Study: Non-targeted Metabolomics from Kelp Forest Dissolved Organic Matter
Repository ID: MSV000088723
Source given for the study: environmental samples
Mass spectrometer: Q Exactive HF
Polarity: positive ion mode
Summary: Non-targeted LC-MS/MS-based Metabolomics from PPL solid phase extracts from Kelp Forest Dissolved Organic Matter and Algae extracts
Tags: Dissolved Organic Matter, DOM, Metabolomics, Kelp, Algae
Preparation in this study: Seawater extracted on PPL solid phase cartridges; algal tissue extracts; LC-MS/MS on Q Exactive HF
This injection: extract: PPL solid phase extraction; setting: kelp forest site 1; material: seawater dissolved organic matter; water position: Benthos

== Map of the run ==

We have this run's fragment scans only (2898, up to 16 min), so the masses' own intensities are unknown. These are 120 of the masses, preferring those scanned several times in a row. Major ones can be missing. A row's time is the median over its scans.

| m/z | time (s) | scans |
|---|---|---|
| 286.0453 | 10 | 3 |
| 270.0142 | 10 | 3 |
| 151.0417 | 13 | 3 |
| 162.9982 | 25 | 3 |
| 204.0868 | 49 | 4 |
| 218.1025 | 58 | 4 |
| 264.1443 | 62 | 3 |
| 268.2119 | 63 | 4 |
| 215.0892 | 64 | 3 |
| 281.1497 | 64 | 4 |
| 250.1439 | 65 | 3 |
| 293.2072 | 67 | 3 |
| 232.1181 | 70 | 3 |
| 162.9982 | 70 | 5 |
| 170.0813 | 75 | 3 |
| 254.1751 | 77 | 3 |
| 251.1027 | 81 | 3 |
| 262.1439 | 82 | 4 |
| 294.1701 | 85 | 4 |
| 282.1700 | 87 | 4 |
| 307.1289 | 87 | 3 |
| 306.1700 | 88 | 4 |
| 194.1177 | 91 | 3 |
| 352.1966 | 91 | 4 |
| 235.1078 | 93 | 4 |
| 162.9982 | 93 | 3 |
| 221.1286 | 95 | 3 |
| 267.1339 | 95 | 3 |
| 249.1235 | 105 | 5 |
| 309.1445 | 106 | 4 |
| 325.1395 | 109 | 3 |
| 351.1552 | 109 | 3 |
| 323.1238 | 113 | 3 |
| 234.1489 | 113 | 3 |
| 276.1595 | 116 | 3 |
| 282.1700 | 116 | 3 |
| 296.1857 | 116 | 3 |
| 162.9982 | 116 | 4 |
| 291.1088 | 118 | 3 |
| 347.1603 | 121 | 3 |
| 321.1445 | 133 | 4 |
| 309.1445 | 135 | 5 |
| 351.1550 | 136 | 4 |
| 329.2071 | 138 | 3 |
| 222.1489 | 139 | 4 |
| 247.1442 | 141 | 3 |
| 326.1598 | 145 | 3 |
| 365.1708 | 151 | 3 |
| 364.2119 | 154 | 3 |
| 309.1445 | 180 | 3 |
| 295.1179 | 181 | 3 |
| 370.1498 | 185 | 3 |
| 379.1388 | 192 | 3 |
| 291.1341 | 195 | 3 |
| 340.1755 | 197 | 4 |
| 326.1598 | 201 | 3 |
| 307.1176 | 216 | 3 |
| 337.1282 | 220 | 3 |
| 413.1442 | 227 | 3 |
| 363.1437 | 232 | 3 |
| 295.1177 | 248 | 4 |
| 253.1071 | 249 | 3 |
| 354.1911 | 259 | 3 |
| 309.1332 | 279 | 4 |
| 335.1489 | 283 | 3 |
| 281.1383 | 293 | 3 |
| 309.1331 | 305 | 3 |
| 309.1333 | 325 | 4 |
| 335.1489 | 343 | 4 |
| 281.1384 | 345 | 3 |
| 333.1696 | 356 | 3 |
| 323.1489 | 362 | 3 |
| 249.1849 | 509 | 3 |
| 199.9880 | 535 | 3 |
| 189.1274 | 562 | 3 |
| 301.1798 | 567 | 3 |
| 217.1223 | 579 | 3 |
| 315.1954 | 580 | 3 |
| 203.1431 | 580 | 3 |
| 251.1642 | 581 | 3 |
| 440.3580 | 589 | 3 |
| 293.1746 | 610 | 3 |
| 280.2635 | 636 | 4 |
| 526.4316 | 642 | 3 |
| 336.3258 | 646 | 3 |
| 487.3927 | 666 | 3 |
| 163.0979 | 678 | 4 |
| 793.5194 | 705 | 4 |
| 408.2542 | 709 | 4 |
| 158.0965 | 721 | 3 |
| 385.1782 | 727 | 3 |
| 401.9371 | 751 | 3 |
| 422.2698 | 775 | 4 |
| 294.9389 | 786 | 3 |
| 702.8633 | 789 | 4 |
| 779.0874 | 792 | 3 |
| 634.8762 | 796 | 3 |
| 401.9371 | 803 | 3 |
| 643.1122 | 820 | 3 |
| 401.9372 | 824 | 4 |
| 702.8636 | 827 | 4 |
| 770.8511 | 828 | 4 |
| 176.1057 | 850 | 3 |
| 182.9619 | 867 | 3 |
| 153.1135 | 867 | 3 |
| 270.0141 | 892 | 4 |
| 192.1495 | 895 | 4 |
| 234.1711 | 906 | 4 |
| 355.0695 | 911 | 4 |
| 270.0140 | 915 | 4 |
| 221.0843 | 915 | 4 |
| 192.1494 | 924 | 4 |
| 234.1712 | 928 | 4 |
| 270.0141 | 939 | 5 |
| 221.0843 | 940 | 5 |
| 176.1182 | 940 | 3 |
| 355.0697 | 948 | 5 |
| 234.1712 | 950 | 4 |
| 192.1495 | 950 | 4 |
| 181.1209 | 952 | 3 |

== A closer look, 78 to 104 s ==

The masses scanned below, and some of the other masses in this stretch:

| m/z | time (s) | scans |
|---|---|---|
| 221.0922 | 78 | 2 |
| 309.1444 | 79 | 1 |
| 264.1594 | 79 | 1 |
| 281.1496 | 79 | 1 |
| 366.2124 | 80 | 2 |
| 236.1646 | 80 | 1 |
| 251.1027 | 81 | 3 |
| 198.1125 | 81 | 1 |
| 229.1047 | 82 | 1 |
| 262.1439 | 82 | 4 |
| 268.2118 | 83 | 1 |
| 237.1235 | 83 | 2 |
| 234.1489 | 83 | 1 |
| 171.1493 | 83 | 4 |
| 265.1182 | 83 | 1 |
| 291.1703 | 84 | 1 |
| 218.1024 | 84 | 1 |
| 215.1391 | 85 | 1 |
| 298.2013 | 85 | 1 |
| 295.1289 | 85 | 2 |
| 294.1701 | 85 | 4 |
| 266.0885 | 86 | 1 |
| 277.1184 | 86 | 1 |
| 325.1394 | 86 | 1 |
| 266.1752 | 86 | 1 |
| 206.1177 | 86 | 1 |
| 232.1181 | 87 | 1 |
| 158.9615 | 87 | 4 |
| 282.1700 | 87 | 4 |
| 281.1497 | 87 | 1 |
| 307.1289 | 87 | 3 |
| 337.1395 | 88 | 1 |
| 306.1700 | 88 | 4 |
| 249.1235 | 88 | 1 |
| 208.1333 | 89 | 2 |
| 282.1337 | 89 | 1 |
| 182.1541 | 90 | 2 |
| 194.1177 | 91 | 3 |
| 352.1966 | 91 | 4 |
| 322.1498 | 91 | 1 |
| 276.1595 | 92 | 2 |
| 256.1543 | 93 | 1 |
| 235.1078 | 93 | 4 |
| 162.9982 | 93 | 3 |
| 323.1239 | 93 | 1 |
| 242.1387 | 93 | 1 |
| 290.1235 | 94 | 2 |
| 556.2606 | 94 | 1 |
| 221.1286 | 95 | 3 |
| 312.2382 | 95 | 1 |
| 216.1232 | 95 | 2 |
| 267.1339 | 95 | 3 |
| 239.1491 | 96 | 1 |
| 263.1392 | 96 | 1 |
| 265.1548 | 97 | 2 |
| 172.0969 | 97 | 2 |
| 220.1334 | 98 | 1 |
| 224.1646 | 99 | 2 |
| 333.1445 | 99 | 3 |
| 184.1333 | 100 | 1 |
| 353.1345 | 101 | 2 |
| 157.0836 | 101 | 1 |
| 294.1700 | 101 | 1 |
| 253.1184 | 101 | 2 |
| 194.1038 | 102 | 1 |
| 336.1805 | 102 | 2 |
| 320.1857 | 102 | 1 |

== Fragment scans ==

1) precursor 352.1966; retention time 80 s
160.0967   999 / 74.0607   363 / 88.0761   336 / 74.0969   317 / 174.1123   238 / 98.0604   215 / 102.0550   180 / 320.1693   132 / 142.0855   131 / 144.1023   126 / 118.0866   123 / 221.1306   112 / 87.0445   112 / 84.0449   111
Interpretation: Likely formula C15H29NO8 ([M+H]+, ion C15H30NO8+). Likely class: Organooxygen compounds.
Assigned peaks: m/z 174.1123 C8H16NO3+ (loss of C7H14O5); m/z 160.0967 C7H14NO3+ (loss of C8H16O5); m/z 144.1023 C7H14NO2+; m/z 118.0866 C5H12NO2+; m/z 102.0550 C4H8NO2+; m/z 98.0604 C5H8NO+; m/z 88.0761 C4H10NO+; m/z 87.0445 C4H7O2+; m/z 84.0449 C4H6NO+; m/z 74.0969 C4H12N+; m/z 74.0607 C3H8NO+

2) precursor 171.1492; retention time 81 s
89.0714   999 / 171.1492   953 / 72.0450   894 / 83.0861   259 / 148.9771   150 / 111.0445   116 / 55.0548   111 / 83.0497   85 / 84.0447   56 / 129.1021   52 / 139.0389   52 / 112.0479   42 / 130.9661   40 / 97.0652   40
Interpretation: [M+H]+ of C9H18N2O; best candidate, uncertain: 3-Cyclohexyl-1,1-dimethylurea, CN(C)C(=O)NC1CCCCC1.
Assigned peaks: m/z 171.1492 precursor; m/z 129.1021 C6H13N2O+ (loss of C3H6); m/z 89.0714 C3H9N2O+ (loss of C6H10); m/z 84.0447 C4H6NO+ (loss of C5H13N); m/z 83.0861 C6H11+ (loss of C3H8N2O); m/z 83.0497 C5H7O+ (loss of C4H12N2); m/z 72.0450 C3H6NO+ (loss of C6H13N); m/z 55.0548 C4H7+ (loss of C5H12N2O)
Chance of each structure for C9H18N2O [M+H]+: 3-Cyclohexyl-1,1-dimethylurea, CN(C)C(=O)NC1CCCCC1, p=52%; none of these, p=48%

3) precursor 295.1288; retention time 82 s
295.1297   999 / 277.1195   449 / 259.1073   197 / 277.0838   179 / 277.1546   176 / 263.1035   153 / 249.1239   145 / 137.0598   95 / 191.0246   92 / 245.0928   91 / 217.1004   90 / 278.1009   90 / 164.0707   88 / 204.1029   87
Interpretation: Likely formula C14H18N2O5 ([M+H]+, ion C14H19N2O5+).
Assigned peaks: m/z 295.1297 precursor; m/z 277.1195 C14H17N2O4+ (loss of H2O); m/z 263.1035 C13H15N2O4+ (loss of CH4O); m/z 249.1239 C13H17N2O3+ (loss of CH2O2); m/z 245.0928 C13H13N2O3+; m/z 204.1029 C12H14NO2+ (loss of C2H5NO3); m/z 164.0707 C9H10NO2+ (loss of C5H9NO3); m/z 137.0598 C8H9O2+ (loss of C6H10N2O3)

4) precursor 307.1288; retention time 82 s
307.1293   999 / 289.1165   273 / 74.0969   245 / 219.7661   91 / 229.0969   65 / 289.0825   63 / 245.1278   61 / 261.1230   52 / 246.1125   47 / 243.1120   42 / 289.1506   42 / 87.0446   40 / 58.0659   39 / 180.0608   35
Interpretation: Best ion formula, uncertain: C15H19N2O5+. A better scan would help confirm this.

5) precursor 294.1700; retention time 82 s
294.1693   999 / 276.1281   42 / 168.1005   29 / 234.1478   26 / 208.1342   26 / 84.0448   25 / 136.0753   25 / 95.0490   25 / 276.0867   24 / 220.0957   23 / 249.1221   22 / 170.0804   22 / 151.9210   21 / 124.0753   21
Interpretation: Best ion formula, uncertain: C16H24NO4+. A better scan would help confirm this.

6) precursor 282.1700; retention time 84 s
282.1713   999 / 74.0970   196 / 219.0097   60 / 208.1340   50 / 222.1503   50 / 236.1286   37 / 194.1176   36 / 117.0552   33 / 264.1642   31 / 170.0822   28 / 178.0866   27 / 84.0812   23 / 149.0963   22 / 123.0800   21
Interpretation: Likely formula C15H23NO4 ([M+H]+, ion C15H24NO4+).
Assigned peaks: m/z 282.1713 precursor; m/z 236.1286 C13H18NO3+ (loss of C2H6O); m/z 222.1503 C13H20NO2+ (loss of C2H4O2); m/z 208.1340 C12H18NO2+ (loss of C3H6O2); m/z 194.1176 C11H16NO2+ (loss of C4H8O2); m/z 178.0866 C10H12NO2+ (loss of C5H12O2); m/z 170.0822 C8H12NO3+ (loss of C7H12O); m/z 149.0963 C10H13O+ (loss of C5H11NO3); m/z 123.0800 C8H11O+ (loss of C7H13NO3); m/z 117.0552 C5H9O3+ (loss of C10H15NO); m/z 84.0812 C5H10N+ (loss of C10H14O4); m/z 74.0970 C4H12N+

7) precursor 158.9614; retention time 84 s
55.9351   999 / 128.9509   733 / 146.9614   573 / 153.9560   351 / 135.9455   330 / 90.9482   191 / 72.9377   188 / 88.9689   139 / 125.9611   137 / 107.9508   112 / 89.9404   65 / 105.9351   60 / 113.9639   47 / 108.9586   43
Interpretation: Likely salt cluster ion.

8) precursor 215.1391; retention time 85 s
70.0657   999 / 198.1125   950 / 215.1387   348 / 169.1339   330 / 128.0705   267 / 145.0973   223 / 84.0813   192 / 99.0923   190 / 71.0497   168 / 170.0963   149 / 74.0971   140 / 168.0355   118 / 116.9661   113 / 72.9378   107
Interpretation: The ion is C10H19N2O3+.
Assigned peaks: m/z 215.1387 precursor; m/z 198.1125 C10H16NO3+ (loss of NH3); m/z 169.1339 C9H17N2O+ (loss of CH2O2); m/z 145.0973 C6H13N2O2+ (loss of C4H6O); m/z 128.0705 C6H10NO2+ (loss of C4H9NO); m/z 99.0923 C5H11N2+ (loss of C5H8O3); m/z 84.0813 C5H10N+ (loss of C5H9NO3); m/z 74.0971 C4H12N+ (loss of C6H7NO3); m/z 71.0497 C4H7O+ (loss of C6H12N2O2); m/z 70.0657 C4H8N+ (loss of C6H11NO3)

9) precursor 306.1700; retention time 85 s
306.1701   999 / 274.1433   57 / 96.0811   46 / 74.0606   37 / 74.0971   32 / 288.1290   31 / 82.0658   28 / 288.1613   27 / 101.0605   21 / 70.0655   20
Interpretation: The ion is C17H24NO4+. Likely class: Tropane alkaloids.
Assigned peaks: m/z 306.1701 precursor; m/z 101.0605 C5H9O2+; m/z 96.0811 C6H10N+; m/z 82.0658 C5H8N+; m/z 74.0971 C4H12N+; m/z 74.0606 C3H8NO+; m/z 70.0655 C4H8N+

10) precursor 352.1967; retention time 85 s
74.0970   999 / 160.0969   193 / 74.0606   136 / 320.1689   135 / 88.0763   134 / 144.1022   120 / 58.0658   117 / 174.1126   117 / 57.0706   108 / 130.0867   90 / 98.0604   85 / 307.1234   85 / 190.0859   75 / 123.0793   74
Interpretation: Likely formula C15H29NO8 ([M+H]+, ion C15H30NO8+). Likely class: Organooxygen compounds. A better scan would help confirm this.
Assigned peaks: m/z 190.0859 C11H12NO2+; m/z 174.1126 C8H16NO3+ (loss of C7H14O5); m/z 160.0969 C7H14NO3+ (loss of C8H16O5); m/z 144.1022 C7H14NO2+; m/z 130.0867 C6H12NO2+; m/z 98.0604 C5H8NO+; m/z 88.0763 C4H10NO+; m/z 74.0970 C4H12N+; m/z 74.0606 C3H8NO+; m/z 58.0658 C3H8N+; m/z 57.0706 C4H9+

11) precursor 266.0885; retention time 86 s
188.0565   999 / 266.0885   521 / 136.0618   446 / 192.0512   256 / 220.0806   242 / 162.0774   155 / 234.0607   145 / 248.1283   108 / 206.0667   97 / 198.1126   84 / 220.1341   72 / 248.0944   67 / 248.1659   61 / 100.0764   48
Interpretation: Likely formula C10H11N5O4 ([M+H]+, ion C10H12N5O4+).
Assigned peaks: m/z 266.0885 precursor; m/z 192.0512 C7H6N5O2+ (loss of C3H6O2); m/z 188.0565 C8H6N5O+ (loss of C2H6O3)

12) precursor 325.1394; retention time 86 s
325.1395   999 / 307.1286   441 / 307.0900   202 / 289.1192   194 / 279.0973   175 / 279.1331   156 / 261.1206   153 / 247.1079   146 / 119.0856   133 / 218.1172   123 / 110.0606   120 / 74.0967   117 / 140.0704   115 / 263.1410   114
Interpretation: Likely formula C15H20N2O6 ([M+H]+, ion C15H21N2O6+).
Assigned peaks: m/z 325.1395 precursor; m/z 289.1192 C15H17N2O4+ (loss of 2 H2O); m/z 247.1079 C13H15N2O3+ (loss of C2H6O3); m/z 218.1172 C13H16NO2+ (loss of C2H5NO4); m/z 140.0704 C7H10NO2+ (loss of C8H11NO4); m/z 119.0856 C9H11+; m/z 110.0606 C6H8NO+; m/z 74.0967 C4H12N+

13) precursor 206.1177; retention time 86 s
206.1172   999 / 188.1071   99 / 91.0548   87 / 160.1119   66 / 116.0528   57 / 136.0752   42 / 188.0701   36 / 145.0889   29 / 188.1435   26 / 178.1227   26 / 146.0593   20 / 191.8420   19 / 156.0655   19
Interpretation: The ion is C12H16NO2+.
Assigned peaks: m/z 206.1172 precursor; m/z 188.1071 C12H14NO+ (loss of H2O); m/z 178.1227 C11H16NO+ (loss of CO); m/z 160.1119 C11H14N+ (loss of CH2O2); m/z 145.0889 C10H11N+•; m/z 136.0752 C8H10NO+ (loss of C4H6O); m/z 91.0548 C7H7+ (loss of C5H9NO2)

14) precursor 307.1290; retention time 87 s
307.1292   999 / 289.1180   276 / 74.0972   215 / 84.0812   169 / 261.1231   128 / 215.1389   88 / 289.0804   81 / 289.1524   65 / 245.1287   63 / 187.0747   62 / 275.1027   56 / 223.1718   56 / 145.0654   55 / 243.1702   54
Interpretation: Best ion formula, uncertain: C15H19N2O5+.
Assigned peaks: m/z 307.1292 precursor; m/z 289.1180 C15H17N2O4+ (loss of H2O); m/z 275.1027 C14H15N2O4+ (loss of CH4O); m/z 261.1231 C14H17N2O3+ (loss of CH2O2); m/z 245.1287 C14H17N2O2+ (loss of CH2O3); m/z 145.0654 C10H9O+ (loss of C5H10N2O4); m/z 84.0812 C5H10N+; m/z 74.0972 C4H12N+
Chance of each structure for C15H18N2O5 [M+H]+: COc1ccc(CCN2C(=O)NC(CCC(=O)O)C2=O)cc1, p=12%; none of these, p=88%

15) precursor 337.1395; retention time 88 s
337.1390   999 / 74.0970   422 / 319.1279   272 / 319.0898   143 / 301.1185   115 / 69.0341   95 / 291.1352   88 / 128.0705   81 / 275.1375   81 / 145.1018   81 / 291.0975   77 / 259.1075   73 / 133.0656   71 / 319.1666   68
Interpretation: The ion is C16H21N2O6+. A better scan would help confirm this.
Assigned peaks: m/z 337.1390 precursor; m/z 301.1185 C16H17N2O4+ (loss of 2 H2O); m/z 291.1352 C15H19N2O4+ (loss of CH2O2); m/z 291.0975 C14H15N2O5+ (loss of C2H6O); m/z 259.1075 C14H15N2O3+ (loss of C2H6O3); m/z 145.1018 C11H13+ (loss of C5H8N2O6); m/z 133.0656 C9H9O+; m/z 128.0705 C6H10NO2+; m/z 74.0970 C4H12N+; m/z 69.0341 C4H5O+

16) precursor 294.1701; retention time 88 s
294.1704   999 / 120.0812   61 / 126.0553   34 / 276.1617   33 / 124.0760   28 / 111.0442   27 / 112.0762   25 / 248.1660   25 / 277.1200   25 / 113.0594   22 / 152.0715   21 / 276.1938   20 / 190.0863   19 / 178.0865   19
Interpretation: Best ion formula, uncertain: C16H24NO4+.
Assigned peaks: m/z 294.1704 precursor; m/z 248.1660 C15H22NO2+ (loss of CH2O2); m/z 190.0863 C11H12NO2+ (loss of C5H12O2); m/z 178.0865 C10H12NO2+ (loss of C6H12O2); m/z 152.0715 C8H10NO2+ (loss of C8H14O2); m/z 126.0553 C6H8NO2+ (loss of C10H16O2); m/z 124.0760 C7H10NO+ (loss of C9H14O3); m/z 120.0812 C8H10N+ (loss of C8H14O4); m/z 113.0594 C6H9O2+ (loss of C10H15NO2); m/z 112.0762 C6H10NO+ (loss of C10H14O3); m/z 111.0442 C6H7O2+ (loss of C10H17NO2)

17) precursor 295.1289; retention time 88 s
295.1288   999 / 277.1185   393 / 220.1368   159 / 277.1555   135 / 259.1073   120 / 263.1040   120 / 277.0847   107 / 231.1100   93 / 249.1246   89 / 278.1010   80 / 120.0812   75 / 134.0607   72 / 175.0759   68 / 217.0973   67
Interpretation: Likely formula C14H18N2O5 ([M+H]+, ion C14H19N2O5+).
Assigned peaks: m/z 295.1288 precursor; m/z 277.1185 C14H17N2O4+ (loss of H2O); m/z 263.1040 C13H15N2O4+ (loss of CH4O); m/z 249.1246 C13H17N2O3+ (loss of CH2O2); m/z 217.0973 C12H13N2O2+ (loss of C2H6O3); m/z 175.0759 C11H11O2+ (loss of C3H8N2O3); m/z 134.0607 C8H8NO+ (loss of C6H11NO4); m/z 120.0812 C8H10N+ (loss of C6H9NO5)

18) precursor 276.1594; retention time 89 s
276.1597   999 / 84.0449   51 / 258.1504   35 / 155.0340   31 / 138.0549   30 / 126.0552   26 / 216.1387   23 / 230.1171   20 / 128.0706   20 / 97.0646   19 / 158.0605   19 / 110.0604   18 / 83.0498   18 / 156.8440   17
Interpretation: Best ion formula, uncertain: C16H22NO3+.
Assigned peaks: m/z 276.1597 precursor; m/z 258.1504 C16H20NO2+ (loss of H2O); m/z 216.1387 C14H18NO+ (loss of C2H4O2); m/z 158.0605 C10H8NO+ (loss of C6H14O2); m/z 138.0549 C7H8NO2+ (loss of C9H14O); m/z 128.0706 C6H10NO2+ (loss of C10H12O); m/z 126.0552 C6H8NO2+ (loss of C10H14O); m/z 110.0604 C6H8NO+ (loss of C10H14O2); m/z 97.0646 C6H9O+ (loss of C10H13NO2); m/z 84.0449 C4H6NO+ (loss of C12H16O2); m/z 83.0498 C5H7O+ (loss of C11H15NO2)

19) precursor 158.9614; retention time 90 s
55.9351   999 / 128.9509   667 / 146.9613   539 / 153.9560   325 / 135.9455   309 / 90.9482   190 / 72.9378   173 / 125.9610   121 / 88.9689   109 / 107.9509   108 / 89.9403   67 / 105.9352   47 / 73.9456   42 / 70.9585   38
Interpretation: Likely salt cluster ion.

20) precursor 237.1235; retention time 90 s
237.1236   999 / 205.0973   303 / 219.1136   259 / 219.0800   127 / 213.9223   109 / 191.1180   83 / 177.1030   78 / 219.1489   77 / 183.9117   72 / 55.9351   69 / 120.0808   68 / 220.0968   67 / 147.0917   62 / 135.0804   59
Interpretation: The ion is C12H17N2O3+.
Assigned peaks: m/z 237.1236 precursor; m/z 220.0968 C12H14NO3+ (loss of NH3); m/z 219.1136 C12H15N2O2+ (loss of H2O); m/z 205.0973 C11H13N2O2+ (loss of CH4O); m/z 191.1180 C11H15N2O+ (loss of CH2O2); m/z 177.1030 C10H13N2O+ (loss of C2H4O2); m/z 147.0917 C9H11N2+ (loss of C3H6O3); m/z 135.0804 C9H11O+ (loss of C3H6N2O2); m/z 120.0808 C8H10N+ (loss of C4H7NO3)

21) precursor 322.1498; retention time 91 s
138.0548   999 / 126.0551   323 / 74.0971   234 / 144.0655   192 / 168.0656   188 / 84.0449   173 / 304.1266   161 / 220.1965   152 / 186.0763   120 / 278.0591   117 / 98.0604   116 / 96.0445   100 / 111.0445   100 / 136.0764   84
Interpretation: Likely formula C13H23NO8 ([M+H]+, ion C13H24NO8+).
Assigned peaks: m/z 186.0763 C8H12NO4+ (loss of C5H12O4); m/z 168.0656 C8H10NO3+; m/z 144.0655 C6H10NO3+ (loss of C7H14O5); m/z 138.0548 C7H8NO2+; m/z 136.0764 C8H10NO+; m/z 126.0551 C6H8NO2+ (loss of C7H16O6); m/z 111.0445 C6H7O2+; m/z 98.0604 C5H8NO+; m/z 96.0445 C5H6NO+; m/z 84.0449 C4H6NO+; m/z 74.0971 C4H12N+
Chance of each structure for C13H23NO8 [M+H]+: CC(=O)NC1C(OCCCCC(=O)O)OC(CO)C(O)C1O, p=8%; COC(=O)C(C)OC1C(O)C(CO)OC(OC)C1NC(C)=O, p=5%; CC(=O)N(C(=O)OC(C)(C)C)C1C(O)OC(CO)C(O)C1O (in silico), p=5%; CC(C)C(=O)NC1C(O)OC(CO)C(O)C1OC(C)C(=O)O, p=3%; none of these, p=79%

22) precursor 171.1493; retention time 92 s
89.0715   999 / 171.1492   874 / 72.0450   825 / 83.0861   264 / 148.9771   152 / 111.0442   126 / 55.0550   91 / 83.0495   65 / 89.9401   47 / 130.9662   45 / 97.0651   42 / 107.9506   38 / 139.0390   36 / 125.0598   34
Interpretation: [M+H]+ of C9H18N2O; best candidate, uncertain: 3-Cyclohexyl-1,1-dimethylurea, CN(C)C(=O)NC1CCCCC1.
Assigned peaks: m/z 171.1492 precursor; m/z 97.0651 C6H9O+ (loss of C3H10N2); m/z 89.0715 C3H9N2O+ (loss of C6H10); m/z 83.0861 C6H11+ (loss of C3H8N2O); m/z 83.0495 C5H7O+ (loss of C4H12N2); m/z 72.0450 C3H6NO+ (loss of C6H13N); m/z 55.0550 C4H7+ (loss of C5H12N2O)
Chance of each structure for C9H18N2O [M+H]+: 3-Cyclohexyl-1,1-dimethylurea, CN(C)C(=O)NC1CCCCC1, p=52%; none of these, p=48%

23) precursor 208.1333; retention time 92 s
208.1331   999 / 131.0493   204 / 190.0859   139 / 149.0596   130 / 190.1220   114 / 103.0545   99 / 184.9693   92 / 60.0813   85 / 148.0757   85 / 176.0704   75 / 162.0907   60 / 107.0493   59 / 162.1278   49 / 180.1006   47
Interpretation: The ion is C12H18NO2+.
Assigned peaks: m/z 208.1331 precursor; m/z 162.1278 C11H16N+ (loss of CH2O2); m/z 149.0596 C9H9O2+ (loss of C3H9N); m/z 148.0757 C9H10NO+ (loss of C3H8O); m/z 131.0493 C9H7O+; m/z 107.0493 C7H7O+ (loss of C5H11NO); m/z 103.0545 C8H7+ (loss of C4H11NO2); m/z 60.0813 C3H10N+ (loss of C9H8O2)

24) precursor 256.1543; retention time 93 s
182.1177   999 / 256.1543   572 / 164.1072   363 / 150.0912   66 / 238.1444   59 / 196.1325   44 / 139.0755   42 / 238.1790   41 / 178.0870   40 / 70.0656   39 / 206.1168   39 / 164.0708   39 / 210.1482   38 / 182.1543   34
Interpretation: The ion is C13H22NO4+.
Assigned peaks: m/z 256.1543 precursor; m/z 238.1444 C13H20NO3+ (loss of H2O); m/z 182.1177 C10H16NO2+ (loss of C3H6O2); m/z 178.0870 C10H12NO2+; m/z 164.1072 C10H14NO+ (loss of C3H8O3); m/z 150.0912 C9H12NO+ (loss of C4H10O3); m/z 139.0755 C8H11O2+ (loss of C5H11NO2)

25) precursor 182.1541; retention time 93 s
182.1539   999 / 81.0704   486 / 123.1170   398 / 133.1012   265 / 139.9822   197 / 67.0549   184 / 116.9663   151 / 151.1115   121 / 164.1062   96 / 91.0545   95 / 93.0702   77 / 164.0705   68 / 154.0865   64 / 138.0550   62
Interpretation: The ion is C11H20NO+.
Assigned peaks: m/z 182.1539 precursor; m/z 151.1115 C10H15O+ (loss of CH5N); m/z 133.1012 C10H13+; m/z 123.1170 C9H15+ (loss of C2H5NO); m/z 93.0702 C7H9+ (loss of C4H11NO); m/z 91.0545 C7H7+; m/z 81.0704 C6H9+ (loss of C5H11NO); m/z 67.0549 C5H7+ (loss of C6H13NO)

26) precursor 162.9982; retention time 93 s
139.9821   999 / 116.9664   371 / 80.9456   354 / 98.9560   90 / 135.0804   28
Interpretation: Likely inorganic or metal-containing ion.

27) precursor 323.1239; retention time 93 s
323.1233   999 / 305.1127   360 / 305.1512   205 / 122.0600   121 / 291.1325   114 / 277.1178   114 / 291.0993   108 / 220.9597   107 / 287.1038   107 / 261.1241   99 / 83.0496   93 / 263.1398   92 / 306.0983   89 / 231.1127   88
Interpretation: Likely formula C15H18N2O6 ([M+H]+, ion C15H19N2O6+). A better scan would help confirm this.
Assigned peaks: m/z 323.1233 precursor; m/z 306.0983 C15H16NO6+ (loss of NH3); m/z 291.0993 C14H15N2O5+ (loss of CH4O); m/z 287.1038 C15H15N2O4+ (loss of 2 H2O); m/z 261.1241 C14H17N2O3+ (loss of CH2O3); m/z 231.1127 C13H15N2O2+ (loss of C2H4O4); m/z 122.0600 C7H8NO+; m/z 83.0496 C5H7O+

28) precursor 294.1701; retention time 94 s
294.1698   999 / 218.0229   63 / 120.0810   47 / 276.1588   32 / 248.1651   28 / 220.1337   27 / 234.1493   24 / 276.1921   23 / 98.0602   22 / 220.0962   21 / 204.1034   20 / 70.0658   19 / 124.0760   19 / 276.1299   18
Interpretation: The ion is C16H24NO4+.
Assigned peaks: m/z 294.1698 precursor; m/z 248.1651 C15H22NO2+ (loss of CH2O2); m/z 234.1493 C14H20NO2+ (loss of C2H4O2); m/z 220.1337 C13H18NO2+ (loss of C3H6O2); m/z 204.1034 C12H14NO2+ (loss of C4H10O2); m/z 124.0760 C7H10NO+ (loss of C9H14O3); m/z 120.0810 C8H10N+ (loss of C8H14O4); m/z 98.0602 C5H8NO+ (loss of C11H16O3); m/z 70.0658 C4H8N+

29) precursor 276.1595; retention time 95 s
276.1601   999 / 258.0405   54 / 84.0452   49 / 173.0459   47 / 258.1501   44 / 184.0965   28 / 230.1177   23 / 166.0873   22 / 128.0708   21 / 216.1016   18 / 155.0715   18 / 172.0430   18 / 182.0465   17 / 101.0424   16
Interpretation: Best ion formula, uncertain: C16H22NO3+.
Assigned peaks: m/z 276.1601 precursor; m/z 258.1501 C16H20NO2+ (loss of H2O); m/z 230.1177 C14H16NO2+ (loss of C2H6O); m/z 216.1016 C13H14NO2+ (loss of C3H8O); m/z 184.0965 C9H14NO3+ (loss of C7H8); m/z 166.0873 C9H12NO2+ (loss of C7H10O); m/z 155.0715 C8H11O3+ (loss of C8H11N); m/z 128.0708 C6H10NO2+ (loss of C10H12O); m/z 84.0452 C4H6NO+ (loss of C12H16O2)

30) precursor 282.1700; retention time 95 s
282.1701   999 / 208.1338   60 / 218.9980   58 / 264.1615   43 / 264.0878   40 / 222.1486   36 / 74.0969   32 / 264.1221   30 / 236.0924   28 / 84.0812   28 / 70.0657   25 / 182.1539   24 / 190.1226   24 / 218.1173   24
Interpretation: Likely formula C15H23NO4 ([M+H]+, ion C15H24NO4+).

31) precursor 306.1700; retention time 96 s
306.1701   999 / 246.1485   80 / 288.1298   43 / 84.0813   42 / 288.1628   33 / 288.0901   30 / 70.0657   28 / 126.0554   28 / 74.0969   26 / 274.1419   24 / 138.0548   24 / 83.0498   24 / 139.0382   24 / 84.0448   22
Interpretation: Best ion formula, uncertain: C17H24NO4+.

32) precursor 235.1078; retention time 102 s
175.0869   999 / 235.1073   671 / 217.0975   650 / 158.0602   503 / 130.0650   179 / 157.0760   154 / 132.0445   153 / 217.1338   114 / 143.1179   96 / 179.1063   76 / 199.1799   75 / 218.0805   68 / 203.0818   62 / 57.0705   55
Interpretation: The ion is C12H15N2O3+.
Assigned peaks: m/z 235.1073 precursor; m/z 217.0975 C12H13N2O2+ (loss of H2O); m/z 203.0818 C11H11N2O2+ (loss of CH4O); m/z 179.1063 C11H15O2+ (loss of CN2O); m/z 175.0869 C10H11N2O+ (loss of C2H4O2); m/z 158.0602 C10H8NO+ (loss of C2H7NO2); m/z 157.0760 C10H9N2+ (loss of C2H6O3); m/z 132.0445 C8H6NO+ (loss of C4H9NO2); m/z 130.0650 C9H8N+ (loss of C3H7NO3); m/z 57.0705 C4H9+ (loss of C8H6N2O3)

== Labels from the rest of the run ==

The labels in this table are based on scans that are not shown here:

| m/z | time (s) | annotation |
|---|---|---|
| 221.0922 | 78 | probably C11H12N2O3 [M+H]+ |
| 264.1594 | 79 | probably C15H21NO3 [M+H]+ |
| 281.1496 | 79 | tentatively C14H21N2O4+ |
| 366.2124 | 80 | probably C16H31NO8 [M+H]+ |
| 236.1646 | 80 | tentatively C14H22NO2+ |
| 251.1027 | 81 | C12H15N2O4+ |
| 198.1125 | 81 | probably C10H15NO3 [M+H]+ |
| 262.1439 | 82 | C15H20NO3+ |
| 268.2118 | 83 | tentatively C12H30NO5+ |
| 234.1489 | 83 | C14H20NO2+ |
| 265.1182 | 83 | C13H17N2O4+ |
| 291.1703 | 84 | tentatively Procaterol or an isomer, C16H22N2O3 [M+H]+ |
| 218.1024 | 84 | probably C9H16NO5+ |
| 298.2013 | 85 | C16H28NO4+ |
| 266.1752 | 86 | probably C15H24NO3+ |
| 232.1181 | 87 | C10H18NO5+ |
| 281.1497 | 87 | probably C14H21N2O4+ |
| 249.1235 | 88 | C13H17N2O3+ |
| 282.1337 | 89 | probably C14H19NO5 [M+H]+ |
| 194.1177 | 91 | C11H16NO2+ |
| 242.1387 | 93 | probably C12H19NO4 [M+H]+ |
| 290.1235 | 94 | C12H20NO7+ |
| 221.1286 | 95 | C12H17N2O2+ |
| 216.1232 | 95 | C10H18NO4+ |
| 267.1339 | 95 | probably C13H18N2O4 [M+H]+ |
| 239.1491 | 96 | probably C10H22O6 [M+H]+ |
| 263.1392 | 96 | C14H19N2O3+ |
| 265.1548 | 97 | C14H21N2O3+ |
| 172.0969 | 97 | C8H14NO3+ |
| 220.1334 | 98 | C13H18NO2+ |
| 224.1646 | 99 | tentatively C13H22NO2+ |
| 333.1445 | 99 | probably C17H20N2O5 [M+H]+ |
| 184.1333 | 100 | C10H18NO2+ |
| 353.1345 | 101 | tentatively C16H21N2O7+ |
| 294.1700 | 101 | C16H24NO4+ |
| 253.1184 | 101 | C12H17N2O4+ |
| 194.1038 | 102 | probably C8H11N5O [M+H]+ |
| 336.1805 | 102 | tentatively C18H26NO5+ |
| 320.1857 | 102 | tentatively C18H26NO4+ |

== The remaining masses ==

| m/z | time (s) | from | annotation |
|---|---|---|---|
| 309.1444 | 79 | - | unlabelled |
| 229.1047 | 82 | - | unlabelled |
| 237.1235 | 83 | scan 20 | C12H17N2O3+ |
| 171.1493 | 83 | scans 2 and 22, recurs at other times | tentatively 3-Cyclohexyl-1,1-dimethylurea, C9H18N2O [M+H]+ (perhaps background, or a peak's tail) |
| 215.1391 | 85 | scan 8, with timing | probably [M+NH4]+ of the molecule that gives 198.1125 (C10H15NO3) |
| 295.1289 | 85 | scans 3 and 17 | probably C14H18N2O5 [M+H]+ |
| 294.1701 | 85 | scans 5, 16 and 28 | tentatively C16H24NO4+ |
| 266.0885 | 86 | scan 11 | probably C10H11N5O4 [M+H]+ |
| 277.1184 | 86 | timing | probably [M+H-H2O]+ of the molecule that gives 295.1289 (C14H18N2O5) |
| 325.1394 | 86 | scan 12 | probably C15H20N2O6 [M+H]+ |
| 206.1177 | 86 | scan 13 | C12H16NO2+ |
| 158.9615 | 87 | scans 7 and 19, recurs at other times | probably a salt cluster ion (perhaps background, or a peak's tail) |
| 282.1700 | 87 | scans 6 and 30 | probably C15H23NO4 [M+H]+ |
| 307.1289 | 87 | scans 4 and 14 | tentatively C15H19N2O5+ |
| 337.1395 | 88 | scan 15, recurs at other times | probably C16H21N2O6+ (perhaps background, or a peak's tail) |
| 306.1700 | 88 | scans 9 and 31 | C17H24NO4+ |
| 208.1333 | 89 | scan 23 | C12H18NO2+ |
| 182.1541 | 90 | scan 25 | C11H20NO+ |
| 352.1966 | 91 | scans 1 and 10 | probably C15H29NO8 [M+H]+ |
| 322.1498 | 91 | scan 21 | probably C13H23NO8 [M+H]+ |
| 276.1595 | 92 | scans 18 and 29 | tentatively C16H22NO3+ |
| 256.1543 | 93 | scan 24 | C13H22NO4+ |
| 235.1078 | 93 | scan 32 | C12H15N2O3+ |
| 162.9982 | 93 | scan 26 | probably an inorganic or metal-containing ion |
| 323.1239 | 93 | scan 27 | probably C15H18N2O6 [M+H]+ |
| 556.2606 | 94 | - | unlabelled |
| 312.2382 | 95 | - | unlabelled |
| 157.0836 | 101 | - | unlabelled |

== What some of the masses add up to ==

- At 81 s, 2 masses probably come from one molecule, C10H15NO3: 198.1125 [M+H]+ and 215.1391 [M+NH4]+.
- At 85 s, 2 masses probably come from one molecule, C14H18N2O5: 295.1289 [M+H]+ and 277.1184 [M+H-H2O]+.